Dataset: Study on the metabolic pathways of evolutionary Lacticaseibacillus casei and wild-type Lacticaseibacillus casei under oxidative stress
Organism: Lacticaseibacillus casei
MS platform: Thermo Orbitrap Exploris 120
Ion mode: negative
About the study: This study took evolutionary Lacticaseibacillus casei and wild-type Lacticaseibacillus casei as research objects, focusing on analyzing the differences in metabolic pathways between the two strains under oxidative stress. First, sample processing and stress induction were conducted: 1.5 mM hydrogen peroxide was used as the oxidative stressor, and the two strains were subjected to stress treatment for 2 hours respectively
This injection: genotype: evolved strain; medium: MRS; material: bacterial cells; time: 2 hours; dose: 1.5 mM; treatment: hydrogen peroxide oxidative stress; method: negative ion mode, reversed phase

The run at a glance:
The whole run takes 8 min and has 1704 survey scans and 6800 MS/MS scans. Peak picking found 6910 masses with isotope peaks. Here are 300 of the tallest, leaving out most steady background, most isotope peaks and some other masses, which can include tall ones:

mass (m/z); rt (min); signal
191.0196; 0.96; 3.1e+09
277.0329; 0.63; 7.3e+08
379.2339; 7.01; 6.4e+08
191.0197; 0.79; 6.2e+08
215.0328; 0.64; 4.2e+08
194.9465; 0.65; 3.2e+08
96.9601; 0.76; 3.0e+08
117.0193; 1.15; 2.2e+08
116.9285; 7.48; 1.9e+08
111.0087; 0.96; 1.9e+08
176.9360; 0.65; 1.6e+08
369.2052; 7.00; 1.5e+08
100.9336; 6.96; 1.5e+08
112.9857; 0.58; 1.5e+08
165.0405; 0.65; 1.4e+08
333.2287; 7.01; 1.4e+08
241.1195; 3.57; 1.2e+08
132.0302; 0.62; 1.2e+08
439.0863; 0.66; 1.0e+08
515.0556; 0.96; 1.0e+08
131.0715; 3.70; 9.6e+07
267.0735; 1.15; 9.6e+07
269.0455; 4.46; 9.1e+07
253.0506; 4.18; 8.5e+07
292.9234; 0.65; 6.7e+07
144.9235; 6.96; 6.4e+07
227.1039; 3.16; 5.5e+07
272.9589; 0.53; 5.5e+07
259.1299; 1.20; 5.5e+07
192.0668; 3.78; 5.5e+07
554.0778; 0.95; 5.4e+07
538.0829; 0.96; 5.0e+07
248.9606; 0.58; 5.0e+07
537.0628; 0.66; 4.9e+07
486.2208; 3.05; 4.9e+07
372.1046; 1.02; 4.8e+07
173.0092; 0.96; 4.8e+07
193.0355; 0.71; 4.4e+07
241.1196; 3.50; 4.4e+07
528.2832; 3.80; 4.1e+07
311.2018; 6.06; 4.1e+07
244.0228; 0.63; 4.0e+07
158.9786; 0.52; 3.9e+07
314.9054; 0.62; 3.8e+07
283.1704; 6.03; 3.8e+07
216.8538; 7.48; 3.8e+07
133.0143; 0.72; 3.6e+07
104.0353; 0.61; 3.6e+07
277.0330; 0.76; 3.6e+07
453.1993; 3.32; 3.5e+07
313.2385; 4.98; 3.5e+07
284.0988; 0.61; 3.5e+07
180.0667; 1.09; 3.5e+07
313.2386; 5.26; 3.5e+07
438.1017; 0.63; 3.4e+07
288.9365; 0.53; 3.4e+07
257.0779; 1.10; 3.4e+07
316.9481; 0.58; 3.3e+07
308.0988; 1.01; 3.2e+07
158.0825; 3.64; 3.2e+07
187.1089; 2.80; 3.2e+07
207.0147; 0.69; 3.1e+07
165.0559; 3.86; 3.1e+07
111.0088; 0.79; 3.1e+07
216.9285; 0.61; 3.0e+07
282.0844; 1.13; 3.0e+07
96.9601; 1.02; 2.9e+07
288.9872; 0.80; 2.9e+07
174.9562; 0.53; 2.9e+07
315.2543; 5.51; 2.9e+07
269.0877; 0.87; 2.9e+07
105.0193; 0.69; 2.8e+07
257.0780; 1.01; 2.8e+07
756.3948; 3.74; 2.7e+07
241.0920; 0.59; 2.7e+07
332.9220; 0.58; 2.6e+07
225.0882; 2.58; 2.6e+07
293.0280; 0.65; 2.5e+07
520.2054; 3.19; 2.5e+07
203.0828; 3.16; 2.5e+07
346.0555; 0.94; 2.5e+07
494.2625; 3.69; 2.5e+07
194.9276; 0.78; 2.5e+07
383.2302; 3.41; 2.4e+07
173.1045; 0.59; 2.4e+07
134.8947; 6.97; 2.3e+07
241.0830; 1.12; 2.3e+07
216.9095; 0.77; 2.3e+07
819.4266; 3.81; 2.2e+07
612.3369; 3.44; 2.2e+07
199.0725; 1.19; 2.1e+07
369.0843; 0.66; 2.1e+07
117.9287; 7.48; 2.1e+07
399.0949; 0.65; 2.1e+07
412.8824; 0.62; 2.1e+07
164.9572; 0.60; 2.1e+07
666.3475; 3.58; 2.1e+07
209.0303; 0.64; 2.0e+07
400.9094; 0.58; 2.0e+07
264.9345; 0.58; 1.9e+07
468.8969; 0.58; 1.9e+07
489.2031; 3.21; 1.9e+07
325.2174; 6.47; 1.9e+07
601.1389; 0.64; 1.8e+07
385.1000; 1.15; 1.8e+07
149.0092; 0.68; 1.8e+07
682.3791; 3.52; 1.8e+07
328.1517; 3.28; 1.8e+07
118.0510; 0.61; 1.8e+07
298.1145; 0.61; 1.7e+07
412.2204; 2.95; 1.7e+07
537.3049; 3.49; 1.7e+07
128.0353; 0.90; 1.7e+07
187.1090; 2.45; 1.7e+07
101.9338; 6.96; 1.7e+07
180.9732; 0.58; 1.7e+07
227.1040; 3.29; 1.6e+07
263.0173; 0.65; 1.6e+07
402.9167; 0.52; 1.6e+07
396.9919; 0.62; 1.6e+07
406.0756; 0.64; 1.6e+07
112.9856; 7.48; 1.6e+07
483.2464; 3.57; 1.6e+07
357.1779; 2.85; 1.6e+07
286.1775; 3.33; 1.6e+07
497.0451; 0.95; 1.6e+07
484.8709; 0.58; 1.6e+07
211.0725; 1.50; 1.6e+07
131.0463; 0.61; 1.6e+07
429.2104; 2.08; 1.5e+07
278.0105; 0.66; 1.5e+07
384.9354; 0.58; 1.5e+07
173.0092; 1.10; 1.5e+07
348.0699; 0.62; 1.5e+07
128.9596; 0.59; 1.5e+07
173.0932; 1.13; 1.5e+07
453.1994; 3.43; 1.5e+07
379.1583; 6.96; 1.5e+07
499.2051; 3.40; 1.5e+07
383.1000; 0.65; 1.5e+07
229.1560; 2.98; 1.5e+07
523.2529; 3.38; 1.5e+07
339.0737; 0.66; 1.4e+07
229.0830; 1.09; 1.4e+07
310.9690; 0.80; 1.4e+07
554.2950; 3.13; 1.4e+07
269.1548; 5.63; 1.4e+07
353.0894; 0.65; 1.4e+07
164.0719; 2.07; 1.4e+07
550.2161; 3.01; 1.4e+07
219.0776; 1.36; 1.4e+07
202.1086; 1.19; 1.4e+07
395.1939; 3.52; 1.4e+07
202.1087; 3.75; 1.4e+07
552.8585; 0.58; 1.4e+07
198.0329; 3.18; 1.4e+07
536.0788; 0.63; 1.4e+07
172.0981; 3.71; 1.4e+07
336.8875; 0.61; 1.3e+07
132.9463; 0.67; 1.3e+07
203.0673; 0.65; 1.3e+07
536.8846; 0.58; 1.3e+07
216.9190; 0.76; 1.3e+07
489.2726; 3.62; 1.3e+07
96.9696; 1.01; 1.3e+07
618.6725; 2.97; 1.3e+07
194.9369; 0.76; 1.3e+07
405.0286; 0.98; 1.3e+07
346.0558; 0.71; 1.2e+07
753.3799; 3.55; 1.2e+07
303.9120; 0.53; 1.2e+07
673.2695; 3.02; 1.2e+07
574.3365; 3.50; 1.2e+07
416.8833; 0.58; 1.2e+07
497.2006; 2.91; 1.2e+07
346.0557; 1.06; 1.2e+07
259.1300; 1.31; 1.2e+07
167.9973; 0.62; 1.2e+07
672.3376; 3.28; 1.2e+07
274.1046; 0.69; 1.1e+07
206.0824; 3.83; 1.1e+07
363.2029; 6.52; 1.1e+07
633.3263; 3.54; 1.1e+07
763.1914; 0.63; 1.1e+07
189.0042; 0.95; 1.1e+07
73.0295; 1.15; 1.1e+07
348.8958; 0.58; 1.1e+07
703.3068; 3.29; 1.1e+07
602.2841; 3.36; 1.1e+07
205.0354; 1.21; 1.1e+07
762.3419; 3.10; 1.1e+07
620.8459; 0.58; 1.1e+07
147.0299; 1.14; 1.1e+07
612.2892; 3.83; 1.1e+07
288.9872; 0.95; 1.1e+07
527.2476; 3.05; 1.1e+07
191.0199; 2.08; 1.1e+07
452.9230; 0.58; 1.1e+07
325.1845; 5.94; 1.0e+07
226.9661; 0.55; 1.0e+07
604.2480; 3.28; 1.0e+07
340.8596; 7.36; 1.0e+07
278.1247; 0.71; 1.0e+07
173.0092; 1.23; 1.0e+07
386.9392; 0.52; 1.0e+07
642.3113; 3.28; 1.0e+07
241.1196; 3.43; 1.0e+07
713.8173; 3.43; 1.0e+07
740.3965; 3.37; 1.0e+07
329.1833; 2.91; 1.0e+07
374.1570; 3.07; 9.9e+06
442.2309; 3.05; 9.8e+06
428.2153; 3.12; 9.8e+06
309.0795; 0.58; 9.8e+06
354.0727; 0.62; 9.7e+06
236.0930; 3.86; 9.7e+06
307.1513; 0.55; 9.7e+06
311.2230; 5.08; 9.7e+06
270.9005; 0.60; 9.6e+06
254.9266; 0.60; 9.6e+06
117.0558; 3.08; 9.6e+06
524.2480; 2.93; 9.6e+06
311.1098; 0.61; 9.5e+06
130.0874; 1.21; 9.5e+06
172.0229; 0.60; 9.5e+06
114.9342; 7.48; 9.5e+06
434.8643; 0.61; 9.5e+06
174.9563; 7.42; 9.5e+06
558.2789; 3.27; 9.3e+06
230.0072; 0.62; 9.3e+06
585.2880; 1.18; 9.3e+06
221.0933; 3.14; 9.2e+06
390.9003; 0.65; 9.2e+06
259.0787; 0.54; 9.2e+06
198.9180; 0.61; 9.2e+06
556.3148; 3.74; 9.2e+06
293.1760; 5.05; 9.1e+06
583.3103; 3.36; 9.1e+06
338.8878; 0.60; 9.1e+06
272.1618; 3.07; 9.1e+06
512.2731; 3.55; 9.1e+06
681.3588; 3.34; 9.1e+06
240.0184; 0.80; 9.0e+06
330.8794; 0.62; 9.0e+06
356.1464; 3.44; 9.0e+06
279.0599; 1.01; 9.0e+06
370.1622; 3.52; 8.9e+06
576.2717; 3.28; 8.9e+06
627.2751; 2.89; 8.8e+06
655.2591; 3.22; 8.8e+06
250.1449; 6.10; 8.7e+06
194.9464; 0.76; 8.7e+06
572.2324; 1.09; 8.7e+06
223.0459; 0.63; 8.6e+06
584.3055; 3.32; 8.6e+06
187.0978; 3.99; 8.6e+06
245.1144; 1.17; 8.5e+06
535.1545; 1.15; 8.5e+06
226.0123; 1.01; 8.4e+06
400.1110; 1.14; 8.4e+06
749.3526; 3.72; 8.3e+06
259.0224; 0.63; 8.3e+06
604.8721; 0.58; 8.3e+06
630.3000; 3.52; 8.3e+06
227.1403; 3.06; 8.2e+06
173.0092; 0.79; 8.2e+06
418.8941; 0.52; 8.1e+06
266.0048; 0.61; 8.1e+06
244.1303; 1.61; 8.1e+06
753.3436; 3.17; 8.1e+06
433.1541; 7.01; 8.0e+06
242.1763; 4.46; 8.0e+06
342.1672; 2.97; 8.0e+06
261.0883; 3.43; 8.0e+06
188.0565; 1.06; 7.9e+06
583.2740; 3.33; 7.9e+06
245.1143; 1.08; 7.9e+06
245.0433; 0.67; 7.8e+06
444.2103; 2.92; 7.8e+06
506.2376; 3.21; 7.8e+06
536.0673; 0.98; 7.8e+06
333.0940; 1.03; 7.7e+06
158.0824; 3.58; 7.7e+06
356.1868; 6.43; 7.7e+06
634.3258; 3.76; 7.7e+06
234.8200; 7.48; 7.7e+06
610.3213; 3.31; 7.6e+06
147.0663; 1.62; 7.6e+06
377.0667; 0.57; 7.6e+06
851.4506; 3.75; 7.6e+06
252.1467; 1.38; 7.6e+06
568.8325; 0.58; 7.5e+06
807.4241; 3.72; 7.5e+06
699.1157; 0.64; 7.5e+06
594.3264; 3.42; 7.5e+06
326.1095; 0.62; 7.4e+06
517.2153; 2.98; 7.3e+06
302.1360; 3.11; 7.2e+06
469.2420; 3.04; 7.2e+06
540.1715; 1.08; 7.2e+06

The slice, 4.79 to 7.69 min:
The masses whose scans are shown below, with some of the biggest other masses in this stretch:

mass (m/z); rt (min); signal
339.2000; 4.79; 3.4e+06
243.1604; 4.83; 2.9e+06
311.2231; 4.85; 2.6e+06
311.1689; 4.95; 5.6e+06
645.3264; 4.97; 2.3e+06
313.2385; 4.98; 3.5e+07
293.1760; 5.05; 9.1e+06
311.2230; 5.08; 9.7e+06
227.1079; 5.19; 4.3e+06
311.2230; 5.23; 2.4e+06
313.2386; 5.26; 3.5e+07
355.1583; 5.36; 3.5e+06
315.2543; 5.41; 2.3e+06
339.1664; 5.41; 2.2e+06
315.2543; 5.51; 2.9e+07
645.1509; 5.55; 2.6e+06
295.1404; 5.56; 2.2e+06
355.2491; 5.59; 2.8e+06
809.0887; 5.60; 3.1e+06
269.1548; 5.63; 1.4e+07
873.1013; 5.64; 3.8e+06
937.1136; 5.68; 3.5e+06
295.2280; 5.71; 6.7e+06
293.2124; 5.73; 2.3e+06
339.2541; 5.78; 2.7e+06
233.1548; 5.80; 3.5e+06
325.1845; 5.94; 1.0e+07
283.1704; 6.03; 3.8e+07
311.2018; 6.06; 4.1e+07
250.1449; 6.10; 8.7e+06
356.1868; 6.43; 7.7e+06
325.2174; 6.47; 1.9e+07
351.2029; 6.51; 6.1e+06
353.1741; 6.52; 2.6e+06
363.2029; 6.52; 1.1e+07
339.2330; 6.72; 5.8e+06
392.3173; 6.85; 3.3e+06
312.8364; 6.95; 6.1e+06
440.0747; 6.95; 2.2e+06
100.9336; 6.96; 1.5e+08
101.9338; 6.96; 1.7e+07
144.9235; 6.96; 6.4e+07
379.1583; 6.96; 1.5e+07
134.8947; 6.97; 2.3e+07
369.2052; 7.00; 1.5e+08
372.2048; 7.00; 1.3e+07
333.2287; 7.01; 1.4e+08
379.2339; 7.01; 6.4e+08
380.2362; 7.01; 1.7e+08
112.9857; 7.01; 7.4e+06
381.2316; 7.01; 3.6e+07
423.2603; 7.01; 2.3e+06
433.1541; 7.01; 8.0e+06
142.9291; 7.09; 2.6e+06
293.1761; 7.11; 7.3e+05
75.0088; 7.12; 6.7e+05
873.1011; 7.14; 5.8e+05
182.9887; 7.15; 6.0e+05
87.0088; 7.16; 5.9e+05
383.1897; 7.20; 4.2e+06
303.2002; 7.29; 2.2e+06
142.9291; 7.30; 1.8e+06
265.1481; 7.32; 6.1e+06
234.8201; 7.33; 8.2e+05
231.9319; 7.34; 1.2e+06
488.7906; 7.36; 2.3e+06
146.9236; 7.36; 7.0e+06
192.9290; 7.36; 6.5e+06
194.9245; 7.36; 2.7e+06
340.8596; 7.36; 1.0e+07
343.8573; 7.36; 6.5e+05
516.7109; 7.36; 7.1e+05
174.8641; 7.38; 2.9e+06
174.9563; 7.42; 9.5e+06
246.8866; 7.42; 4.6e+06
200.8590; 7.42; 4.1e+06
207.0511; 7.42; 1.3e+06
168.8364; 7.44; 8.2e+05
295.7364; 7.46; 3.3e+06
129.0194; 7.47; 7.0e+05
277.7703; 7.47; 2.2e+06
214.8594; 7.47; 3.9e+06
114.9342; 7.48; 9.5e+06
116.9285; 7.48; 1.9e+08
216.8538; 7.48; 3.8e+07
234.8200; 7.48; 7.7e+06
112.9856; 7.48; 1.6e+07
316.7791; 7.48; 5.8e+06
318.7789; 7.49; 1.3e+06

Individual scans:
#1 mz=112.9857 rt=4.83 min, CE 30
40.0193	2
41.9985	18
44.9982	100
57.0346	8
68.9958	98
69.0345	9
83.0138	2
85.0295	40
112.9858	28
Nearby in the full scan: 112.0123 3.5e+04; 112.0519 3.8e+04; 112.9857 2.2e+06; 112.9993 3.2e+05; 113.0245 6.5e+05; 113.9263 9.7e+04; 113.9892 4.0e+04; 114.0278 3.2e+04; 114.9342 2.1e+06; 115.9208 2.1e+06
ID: Composition C2F3O2-; not identified further.

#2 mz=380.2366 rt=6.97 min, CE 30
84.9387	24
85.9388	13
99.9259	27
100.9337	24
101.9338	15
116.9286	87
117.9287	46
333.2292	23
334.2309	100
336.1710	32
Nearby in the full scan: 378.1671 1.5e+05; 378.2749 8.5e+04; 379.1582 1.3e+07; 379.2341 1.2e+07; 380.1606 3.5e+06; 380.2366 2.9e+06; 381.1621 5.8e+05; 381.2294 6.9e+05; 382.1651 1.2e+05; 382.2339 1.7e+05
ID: Tentative composition C18H35O8-. What was isolated is the M+1 isotope of that ion. The spectrum may be mixed.

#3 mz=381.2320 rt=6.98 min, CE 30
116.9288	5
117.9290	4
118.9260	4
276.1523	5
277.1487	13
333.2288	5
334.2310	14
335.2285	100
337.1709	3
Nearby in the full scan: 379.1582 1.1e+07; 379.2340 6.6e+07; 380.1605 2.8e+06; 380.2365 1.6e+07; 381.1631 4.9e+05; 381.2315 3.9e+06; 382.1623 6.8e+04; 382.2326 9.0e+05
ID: Tentative composition C18H35O8-. What was isolated is the M+2 isotope of that ion.

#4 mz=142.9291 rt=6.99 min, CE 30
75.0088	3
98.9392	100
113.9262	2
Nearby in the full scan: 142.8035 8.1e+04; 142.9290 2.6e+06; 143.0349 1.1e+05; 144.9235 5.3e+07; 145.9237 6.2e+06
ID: Reads as inorganic or metal-containing ion.

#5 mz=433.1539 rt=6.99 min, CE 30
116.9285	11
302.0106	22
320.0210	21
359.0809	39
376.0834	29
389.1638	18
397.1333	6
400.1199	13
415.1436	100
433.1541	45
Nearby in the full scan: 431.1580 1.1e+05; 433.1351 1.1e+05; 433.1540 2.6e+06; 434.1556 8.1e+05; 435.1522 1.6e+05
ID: Neutral losses: H2O to 415.1436, CO2 to 389.1638. Tentative formulas, best first: C21H26N2O6P-, score 0.54; C19H29O9S-, score 0.24. The first would be C21H27N2O6P as [M-H]-. If C21H26N2O6P-: fragments: 415.1436 C21H24N2O5P-, 397.1333 C21H22N2O4P-, 389.1638 C20H26N2O4P-, 359.0809 C17H16N2O5P-.

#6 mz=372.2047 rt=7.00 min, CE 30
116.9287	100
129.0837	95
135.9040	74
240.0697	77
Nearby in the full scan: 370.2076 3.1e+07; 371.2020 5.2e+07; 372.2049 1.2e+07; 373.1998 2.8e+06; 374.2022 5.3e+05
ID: Tentative composition C19H26N5O3-. Much of the strong signal is not assigned to this ion.

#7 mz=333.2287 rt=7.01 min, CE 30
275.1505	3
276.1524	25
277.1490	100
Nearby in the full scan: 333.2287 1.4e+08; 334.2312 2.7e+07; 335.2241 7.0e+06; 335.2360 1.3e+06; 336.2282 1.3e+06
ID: Composition C17H33O6-; not identified further. Another ion of the same compound would help confirm this. Much of the strong signal is not assigned to this ion.

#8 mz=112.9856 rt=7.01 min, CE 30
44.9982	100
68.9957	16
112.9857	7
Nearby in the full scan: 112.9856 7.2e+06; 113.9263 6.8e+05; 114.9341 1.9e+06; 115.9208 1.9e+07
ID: Tentative composition C2F3O2-. Much of the strong signal is not assigned to this ion.

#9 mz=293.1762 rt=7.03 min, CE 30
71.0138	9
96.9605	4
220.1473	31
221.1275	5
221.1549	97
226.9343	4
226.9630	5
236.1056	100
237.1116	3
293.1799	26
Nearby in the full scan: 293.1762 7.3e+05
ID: Tentative formulas, best first: C17H25O4-, score 0.89. If C17H25O4-: fragment formulas: 221.1549 C14H21O2-, 71.0138 C3H3O2-.

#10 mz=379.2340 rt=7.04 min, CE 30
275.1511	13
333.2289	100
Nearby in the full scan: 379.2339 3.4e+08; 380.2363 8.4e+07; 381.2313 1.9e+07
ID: Comes out with scan 7, and together they fit one molecule, C17H34O6, as [M-H]- there and [M+HCOO]- here. That would make the ion C18H35O8-.
Peak formulas, by exact mass:
275.1511: C13H23O6-
333.2289: C17H33O6-

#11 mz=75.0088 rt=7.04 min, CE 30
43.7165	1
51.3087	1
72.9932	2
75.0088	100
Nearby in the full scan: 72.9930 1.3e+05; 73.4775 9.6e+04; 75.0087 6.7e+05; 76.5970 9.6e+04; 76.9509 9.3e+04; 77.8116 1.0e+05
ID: Composition C2H3O3-; not identified further. This scan alone may not settle the call.

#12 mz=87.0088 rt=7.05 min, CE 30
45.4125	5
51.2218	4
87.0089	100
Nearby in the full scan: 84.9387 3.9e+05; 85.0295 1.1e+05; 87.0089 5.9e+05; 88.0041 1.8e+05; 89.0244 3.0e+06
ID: Composition C3H3O3-; not identified further. This scan alone may not settle the call.

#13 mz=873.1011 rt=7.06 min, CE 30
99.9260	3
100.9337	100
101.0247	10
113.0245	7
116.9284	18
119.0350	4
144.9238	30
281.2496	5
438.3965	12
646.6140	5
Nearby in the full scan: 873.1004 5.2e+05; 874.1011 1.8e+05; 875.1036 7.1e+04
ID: Fragments with one fitting formula: 113.0245 C5H5O3-, 101.0247 C4H5O3-.

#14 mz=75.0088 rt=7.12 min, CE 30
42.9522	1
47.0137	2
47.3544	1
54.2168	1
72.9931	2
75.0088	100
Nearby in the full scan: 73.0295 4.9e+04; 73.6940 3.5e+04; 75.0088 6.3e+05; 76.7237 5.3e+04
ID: Ion C2H3O3-, likely [M-H]- of C2H4O3; structure open.

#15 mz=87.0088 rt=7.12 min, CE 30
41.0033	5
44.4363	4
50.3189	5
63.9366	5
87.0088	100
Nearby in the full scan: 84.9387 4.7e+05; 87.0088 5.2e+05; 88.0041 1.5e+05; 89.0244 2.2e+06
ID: Composition C3H3O3-; not identified further. This scan alone may not settle the call.

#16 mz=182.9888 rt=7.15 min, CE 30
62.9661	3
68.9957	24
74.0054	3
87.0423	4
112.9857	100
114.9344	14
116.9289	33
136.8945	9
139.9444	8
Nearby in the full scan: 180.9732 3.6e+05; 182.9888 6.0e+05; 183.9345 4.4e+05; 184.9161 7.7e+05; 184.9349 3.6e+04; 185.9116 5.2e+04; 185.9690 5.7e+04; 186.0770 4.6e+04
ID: Reads as inorganic or metal-containing ion.

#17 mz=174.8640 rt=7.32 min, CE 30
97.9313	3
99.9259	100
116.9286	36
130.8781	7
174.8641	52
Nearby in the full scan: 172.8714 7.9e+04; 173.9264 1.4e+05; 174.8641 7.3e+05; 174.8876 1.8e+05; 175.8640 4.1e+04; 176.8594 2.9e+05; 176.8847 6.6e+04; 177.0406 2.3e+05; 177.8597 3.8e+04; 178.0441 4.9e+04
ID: Reads as inorganic or metal-containing ion.

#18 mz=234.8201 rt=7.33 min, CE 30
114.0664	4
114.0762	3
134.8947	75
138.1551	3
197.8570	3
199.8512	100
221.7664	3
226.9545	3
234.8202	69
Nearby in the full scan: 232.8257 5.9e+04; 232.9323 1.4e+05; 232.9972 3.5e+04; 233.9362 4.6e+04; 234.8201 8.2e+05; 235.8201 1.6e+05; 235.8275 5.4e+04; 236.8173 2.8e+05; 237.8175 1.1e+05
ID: Reads as inorganic or metal-containing ion.

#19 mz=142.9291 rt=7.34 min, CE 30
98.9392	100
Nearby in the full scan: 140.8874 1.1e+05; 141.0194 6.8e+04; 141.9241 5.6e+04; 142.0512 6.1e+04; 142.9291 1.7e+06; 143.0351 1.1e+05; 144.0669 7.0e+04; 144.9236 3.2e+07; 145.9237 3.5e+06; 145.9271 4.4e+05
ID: Reads as inorganic or metal-containing ion.

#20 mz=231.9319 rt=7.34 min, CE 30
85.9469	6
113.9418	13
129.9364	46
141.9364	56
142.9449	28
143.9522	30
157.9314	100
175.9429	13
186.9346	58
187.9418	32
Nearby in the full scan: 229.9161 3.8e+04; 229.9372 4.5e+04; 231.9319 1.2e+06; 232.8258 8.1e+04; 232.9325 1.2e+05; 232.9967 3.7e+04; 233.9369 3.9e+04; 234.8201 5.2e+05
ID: Reads as inorganic or metal-containing ion.

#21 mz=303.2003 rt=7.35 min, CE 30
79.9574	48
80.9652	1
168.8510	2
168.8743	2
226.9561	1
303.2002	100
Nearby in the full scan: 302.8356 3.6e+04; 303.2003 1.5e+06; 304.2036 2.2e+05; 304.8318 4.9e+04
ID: Ion C16H31O3S-, likely [M-H]- of C16H32O3S; structure open. Likely class: Organic sulfonic acids and derivatives. This scan alone may not settle the call.
Candidates for C16H32O3S [M-H]-, with the chance of each:
hexadec-2-ene-1-sulfonic acid, CCCCCCCCCCCCCC=CCS(=O)(=O)O: 0.28
other: 0.72

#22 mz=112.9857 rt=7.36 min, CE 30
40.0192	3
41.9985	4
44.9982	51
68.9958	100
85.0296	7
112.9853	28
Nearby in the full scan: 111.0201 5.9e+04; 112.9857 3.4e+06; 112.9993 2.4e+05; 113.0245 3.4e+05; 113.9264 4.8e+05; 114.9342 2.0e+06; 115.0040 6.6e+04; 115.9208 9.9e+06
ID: [M-H]- of C2HF3O2; best candidate, uncertain: Trifluoroacetic acid, O=C(O)C(F)(F)F.
Peak formulas, by exact mass:
68.9958: CF3-
112.9853: C2F3O2- precursor
Candidates for C2HF3O2 [M-H]-, with the chance of each:
Trifluoroacetic acid, O=C(O)C(F)(F)F: 0.53
other: 0.47

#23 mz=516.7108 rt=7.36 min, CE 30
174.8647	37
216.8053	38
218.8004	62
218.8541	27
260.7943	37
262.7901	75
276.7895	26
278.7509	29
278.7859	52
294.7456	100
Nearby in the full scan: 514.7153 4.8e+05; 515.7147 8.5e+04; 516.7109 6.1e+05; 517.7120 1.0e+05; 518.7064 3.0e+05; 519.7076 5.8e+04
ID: Reads as inorganic or metal-containing ion.

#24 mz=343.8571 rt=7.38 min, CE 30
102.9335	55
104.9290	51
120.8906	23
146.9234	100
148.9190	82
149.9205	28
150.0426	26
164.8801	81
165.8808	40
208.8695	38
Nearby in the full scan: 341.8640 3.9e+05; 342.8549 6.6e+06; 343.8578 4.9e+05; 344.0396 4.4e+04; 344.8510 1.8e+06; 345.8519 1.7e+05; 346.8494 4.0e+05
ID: Reads as inorganic or metal-containing ion.

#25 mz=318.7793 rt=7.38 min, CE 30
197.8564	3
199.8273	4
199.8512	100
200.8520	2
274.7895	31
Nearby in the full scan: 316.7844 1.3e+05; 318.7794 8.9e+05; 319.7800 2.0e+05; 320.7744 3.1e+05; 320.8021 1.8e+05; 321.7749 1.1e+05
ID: Reads as inorganic or metal-containing ion.

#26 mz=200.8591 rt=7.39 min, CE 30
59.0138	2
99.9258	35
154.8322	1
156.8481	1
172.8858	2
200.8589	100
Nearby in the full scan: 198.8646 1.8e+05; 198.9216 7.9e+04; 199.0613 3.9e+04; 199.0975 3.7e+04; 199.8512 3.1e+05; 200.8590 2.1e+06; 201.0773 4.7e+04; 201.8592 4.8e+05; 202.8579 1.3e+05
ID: Reads as inorganic or metal-containing ion.

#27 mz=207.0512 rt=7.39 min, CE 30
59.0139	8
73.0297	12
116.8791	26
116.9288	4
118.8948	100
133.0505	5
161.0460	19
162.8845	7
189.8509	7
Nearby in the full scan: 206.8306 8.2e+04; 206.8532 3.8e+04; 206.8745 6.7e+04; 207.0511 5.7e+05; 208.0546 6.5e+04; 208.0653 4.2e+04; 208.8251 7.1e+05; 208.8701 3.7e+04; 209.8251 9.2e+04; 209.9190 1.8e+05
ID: Tentative composition C7H11O7-. Much of the strong signal is not assigned to this ion.

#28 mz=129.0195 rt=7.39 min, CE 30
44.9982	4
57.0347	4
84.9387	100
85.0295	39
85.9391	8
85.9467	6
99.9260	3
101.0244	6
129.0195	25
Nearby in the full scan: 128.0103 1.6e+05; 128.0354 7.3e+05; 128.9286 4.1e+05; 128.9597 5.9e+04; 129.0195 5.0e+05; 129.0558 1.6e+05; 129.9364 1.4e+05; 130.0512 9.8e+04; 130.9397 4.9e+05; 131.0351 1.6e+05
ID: Ion C5H5O4-, likely [M-H]- of C5H6O4; structure open. Much of the strong signal is not assigned to this ion. The spectrum may be mixed.

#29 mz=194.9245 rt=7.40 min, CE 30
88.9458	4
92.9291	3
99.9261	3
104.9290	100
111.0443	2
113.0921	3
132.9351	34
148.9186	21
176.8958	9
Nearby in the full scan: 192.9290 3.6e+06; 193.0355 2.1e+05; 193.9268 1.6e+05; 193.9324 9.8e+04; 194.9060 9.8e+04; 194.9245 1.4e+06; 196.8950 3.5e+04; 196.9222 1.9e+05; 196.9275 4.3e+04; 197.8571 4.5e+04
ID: Reads as inorganic or metal-containing ion.

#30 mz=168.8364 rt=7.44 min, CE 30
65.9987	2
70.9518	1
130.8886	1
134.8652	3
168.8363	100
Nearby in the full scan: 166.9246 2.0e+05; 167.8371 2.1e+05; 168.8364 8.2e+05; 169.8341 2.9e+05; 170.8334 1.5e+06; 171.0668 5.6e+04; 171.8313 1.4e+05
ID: Reads as inorganic or metal-containing ion.

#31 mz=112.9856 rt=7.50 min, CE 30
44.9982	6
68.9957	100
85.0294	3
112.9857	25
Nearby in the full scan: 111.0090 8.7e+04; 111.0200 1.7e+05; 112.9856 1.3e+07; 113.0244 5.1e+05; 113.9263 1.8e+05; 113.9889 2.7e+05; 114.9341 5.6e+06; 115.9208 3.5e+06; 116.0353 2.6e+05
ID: [M-H]- of C2HF3O2, probably Trifluoroacetic acid, O=C(O)C(F)(F)F. Likely class: Carboxylic acids and derivatives.
Peak formulas, by exact mass:
68.9957: CF3-
112.9857: C2F3O2- precursor
Candidates for C2HF3O2 [M-H]-, with the chance of each:
Trifluoroacetic acid, O=C(O)C(F)(F)F: 0.82
other: 0.18

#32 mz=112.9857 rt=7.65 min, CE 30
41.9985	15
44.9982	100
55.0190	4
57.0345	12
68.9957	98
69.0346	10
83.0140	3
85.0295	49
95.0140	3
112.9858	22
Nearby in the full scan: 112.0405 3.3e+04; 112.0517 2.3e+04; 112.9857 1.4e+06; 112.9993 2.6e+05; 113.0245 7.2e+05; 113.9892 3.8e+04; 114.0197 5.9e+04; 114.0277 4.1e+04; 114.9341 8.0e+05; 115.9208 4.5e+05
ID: Composition C2F3O2-; not identified further. Much of the strong signal is not assigned to this ion.

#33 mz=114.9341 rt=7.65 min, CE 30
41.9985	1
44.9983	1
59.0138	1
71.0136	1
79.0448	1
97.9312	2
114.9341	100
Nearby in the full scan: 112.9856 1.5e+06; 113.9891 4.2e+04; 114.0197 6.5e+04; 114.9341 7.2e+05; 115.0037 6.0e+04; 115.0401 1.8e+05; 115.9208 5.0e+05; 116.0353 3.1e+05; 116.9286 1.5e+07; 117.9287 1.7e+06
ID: Reads as inorganic or metal-containing ion. This scan alone may not settle the call.

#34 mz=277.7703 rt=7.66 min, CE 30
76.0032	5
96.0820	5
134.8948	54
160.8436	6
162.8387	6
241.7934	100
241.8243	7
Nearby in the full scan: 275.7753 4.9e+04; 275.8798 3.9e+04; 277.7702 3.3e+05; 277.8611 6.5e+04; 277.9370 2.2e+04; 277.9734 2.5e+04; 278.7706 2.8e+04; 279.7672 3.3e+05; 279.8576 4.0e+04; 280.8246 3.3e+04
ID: Reads as inorganic or metal-containing ion.

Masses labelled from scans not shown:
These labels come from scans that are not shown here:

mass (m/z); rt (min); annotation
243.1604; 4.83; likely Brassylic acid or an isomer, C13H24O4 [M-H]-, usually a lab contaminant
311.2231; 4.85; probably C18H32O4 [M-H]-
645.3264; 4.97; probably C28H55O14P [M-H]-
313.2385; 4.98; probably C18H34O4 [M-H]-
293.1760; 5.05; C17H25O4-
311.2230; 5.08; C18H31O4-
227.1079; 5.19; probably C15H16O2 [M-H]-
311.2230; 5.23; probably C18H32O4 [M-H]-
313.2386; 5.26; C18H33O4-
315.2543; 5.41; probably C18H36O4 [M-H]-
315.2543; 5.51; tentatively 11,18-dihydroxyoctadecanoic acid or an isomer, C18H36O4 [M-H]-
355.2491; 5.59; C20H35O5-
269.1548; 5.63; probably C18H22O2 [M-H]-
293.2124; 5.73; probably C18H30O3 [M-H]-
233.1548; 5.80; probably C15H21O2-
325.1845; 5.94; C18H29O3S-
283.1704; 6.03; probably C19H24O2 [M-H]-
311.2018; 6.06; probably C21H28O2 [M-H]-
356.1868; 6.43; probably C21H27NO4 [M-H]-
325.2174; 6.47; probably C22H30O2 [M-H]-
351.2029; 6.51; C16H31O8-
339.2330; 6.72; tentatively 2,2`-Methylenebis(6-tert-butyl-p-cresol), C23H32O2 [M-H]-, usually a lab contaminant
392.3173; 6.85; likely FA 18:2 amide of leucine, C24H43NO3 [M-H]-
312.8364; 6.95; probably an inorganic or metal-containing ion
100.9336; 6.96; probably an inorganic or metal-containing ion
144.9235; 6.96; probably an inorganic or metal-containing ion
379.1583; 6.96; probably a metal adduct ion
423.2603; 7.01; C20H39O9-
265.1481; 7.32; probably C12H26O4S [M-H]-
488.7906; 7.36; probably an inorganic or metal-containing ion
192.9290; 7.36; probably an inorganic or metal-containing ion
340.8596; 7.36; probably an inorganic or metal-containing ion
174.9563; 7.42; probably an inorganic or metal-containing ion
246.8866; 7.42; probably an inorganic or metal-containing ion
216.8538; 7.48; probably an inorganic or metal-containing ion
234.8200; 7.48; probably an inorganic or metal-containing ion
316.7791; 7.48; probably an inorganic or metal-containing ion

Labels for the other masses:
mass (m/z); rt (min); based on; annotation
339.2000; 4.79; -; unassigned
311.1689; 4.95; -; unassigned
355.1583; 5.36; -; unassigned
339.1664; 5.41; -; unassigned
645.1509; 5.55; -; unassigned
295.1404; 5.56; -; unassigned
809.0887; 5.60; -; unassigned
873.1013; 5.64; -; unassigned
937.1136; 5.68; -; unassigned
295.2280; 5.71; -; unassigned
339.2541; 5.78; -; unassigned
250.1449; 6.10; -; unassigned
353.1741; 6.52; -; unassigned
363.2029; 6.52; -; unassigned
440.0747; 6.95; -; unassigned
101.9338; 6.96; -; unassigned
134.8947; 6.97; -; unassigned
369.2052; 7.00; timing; probably [M+Cl]- of the molecule that gives 379.2339 (C17H34O6)
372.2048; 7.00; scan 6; tentatively C19H26N5O3- (the spectrum may be mixed)
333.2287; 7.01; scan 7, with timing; probably [M-H]- of the molecule that gives 379.2339 (C17H34O6)
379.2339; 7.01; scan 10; probably C18H35O8-, which with 333.2287 and 369.2052 fits [M+HCOO]- of C17H34O6
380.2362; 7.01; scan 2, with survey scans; probably an isotope peak of 379.2339
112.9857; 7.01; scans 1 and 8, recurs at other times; probably C2F3O2- (perhaps background, or a peak's tail)
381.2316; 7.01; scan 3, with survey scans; probably an isotope peak of 379.2339
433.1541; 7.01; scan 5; unassigned
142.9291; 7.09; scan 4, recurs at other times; probably an inorganic or metal-containing ion (perhaps background, or a peak's tail)
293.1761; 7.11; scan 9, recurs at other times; unassigned (perhaps background, or a peak's tail)
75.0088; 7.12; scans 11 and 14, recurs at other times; probably C2H4O3 [M-H]- (perhaps background, or a peak's tail)
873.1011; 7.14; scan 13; unassigned
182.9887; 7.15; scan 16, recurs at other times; probably an inorganic or metal-containing ion (perhaps background, or a peak's tail)
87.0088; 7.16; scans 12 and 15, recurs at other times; probably C3H3O3- (perhaps background, or a peak's tail)
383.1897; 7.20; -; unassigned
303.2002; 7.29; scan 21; probably C16H32O3S [M-H]-
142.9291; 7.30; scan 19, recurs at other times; probably an inorganic or metal-containing ion (perhaps background, or a peak's tail)
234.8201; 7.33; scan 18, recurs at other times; probably an inorganic or metal-containing ion (perhaps background, or a peak's tail)
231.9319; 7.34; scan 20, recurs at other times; probably an inorganic or metal-containing ion (perhaps background, or a peak's tail)
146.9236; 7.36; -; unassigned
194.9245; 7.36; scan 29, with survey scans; probably an isotope peak of 192.9290
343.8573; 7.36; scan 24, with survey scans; probably an isotope peak of 340.8596
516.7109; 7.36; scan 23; probably an inorganic or metal-containing ion
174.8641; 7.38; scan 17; probably an inorganic or metal-containing ion
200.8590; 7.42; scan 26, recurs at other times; probably an inorganic or metal-containing ion (perhaps background, or a peak's tail)
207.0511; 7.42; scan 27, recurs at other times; tentatively C7H11O7- (the spectrum may be mixed) (perhaps background, or a peak's tail)
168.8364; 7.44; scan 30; probably an inorganic or metal-containing ion
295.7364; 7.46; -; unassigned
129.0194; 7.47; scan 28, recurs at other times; probably C5H6O4 [M-H]- (the spectrum may be mixed) (perhaps background, or a peak's tail)
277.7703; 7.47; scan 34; probably an inorganic or metal-containing ion
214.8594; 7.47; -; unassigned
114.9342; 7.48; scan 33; probably an inorganic or metal-containing ion
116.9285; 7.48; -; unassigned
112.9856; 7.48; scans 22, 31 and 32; likely Trifluoroacetic acid, C2HF3O2 [M-H]-, usually a lab contaminant
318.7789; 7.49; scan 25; probably an inorganic or metal-containing ion

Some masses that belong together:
- At 7.01 min, 3 masses probably come from one molecule, C17H34O6: 379.2339 [M+HCOO]-, 333.2287 [M-H]- and 369.2052 [M+Cl]-.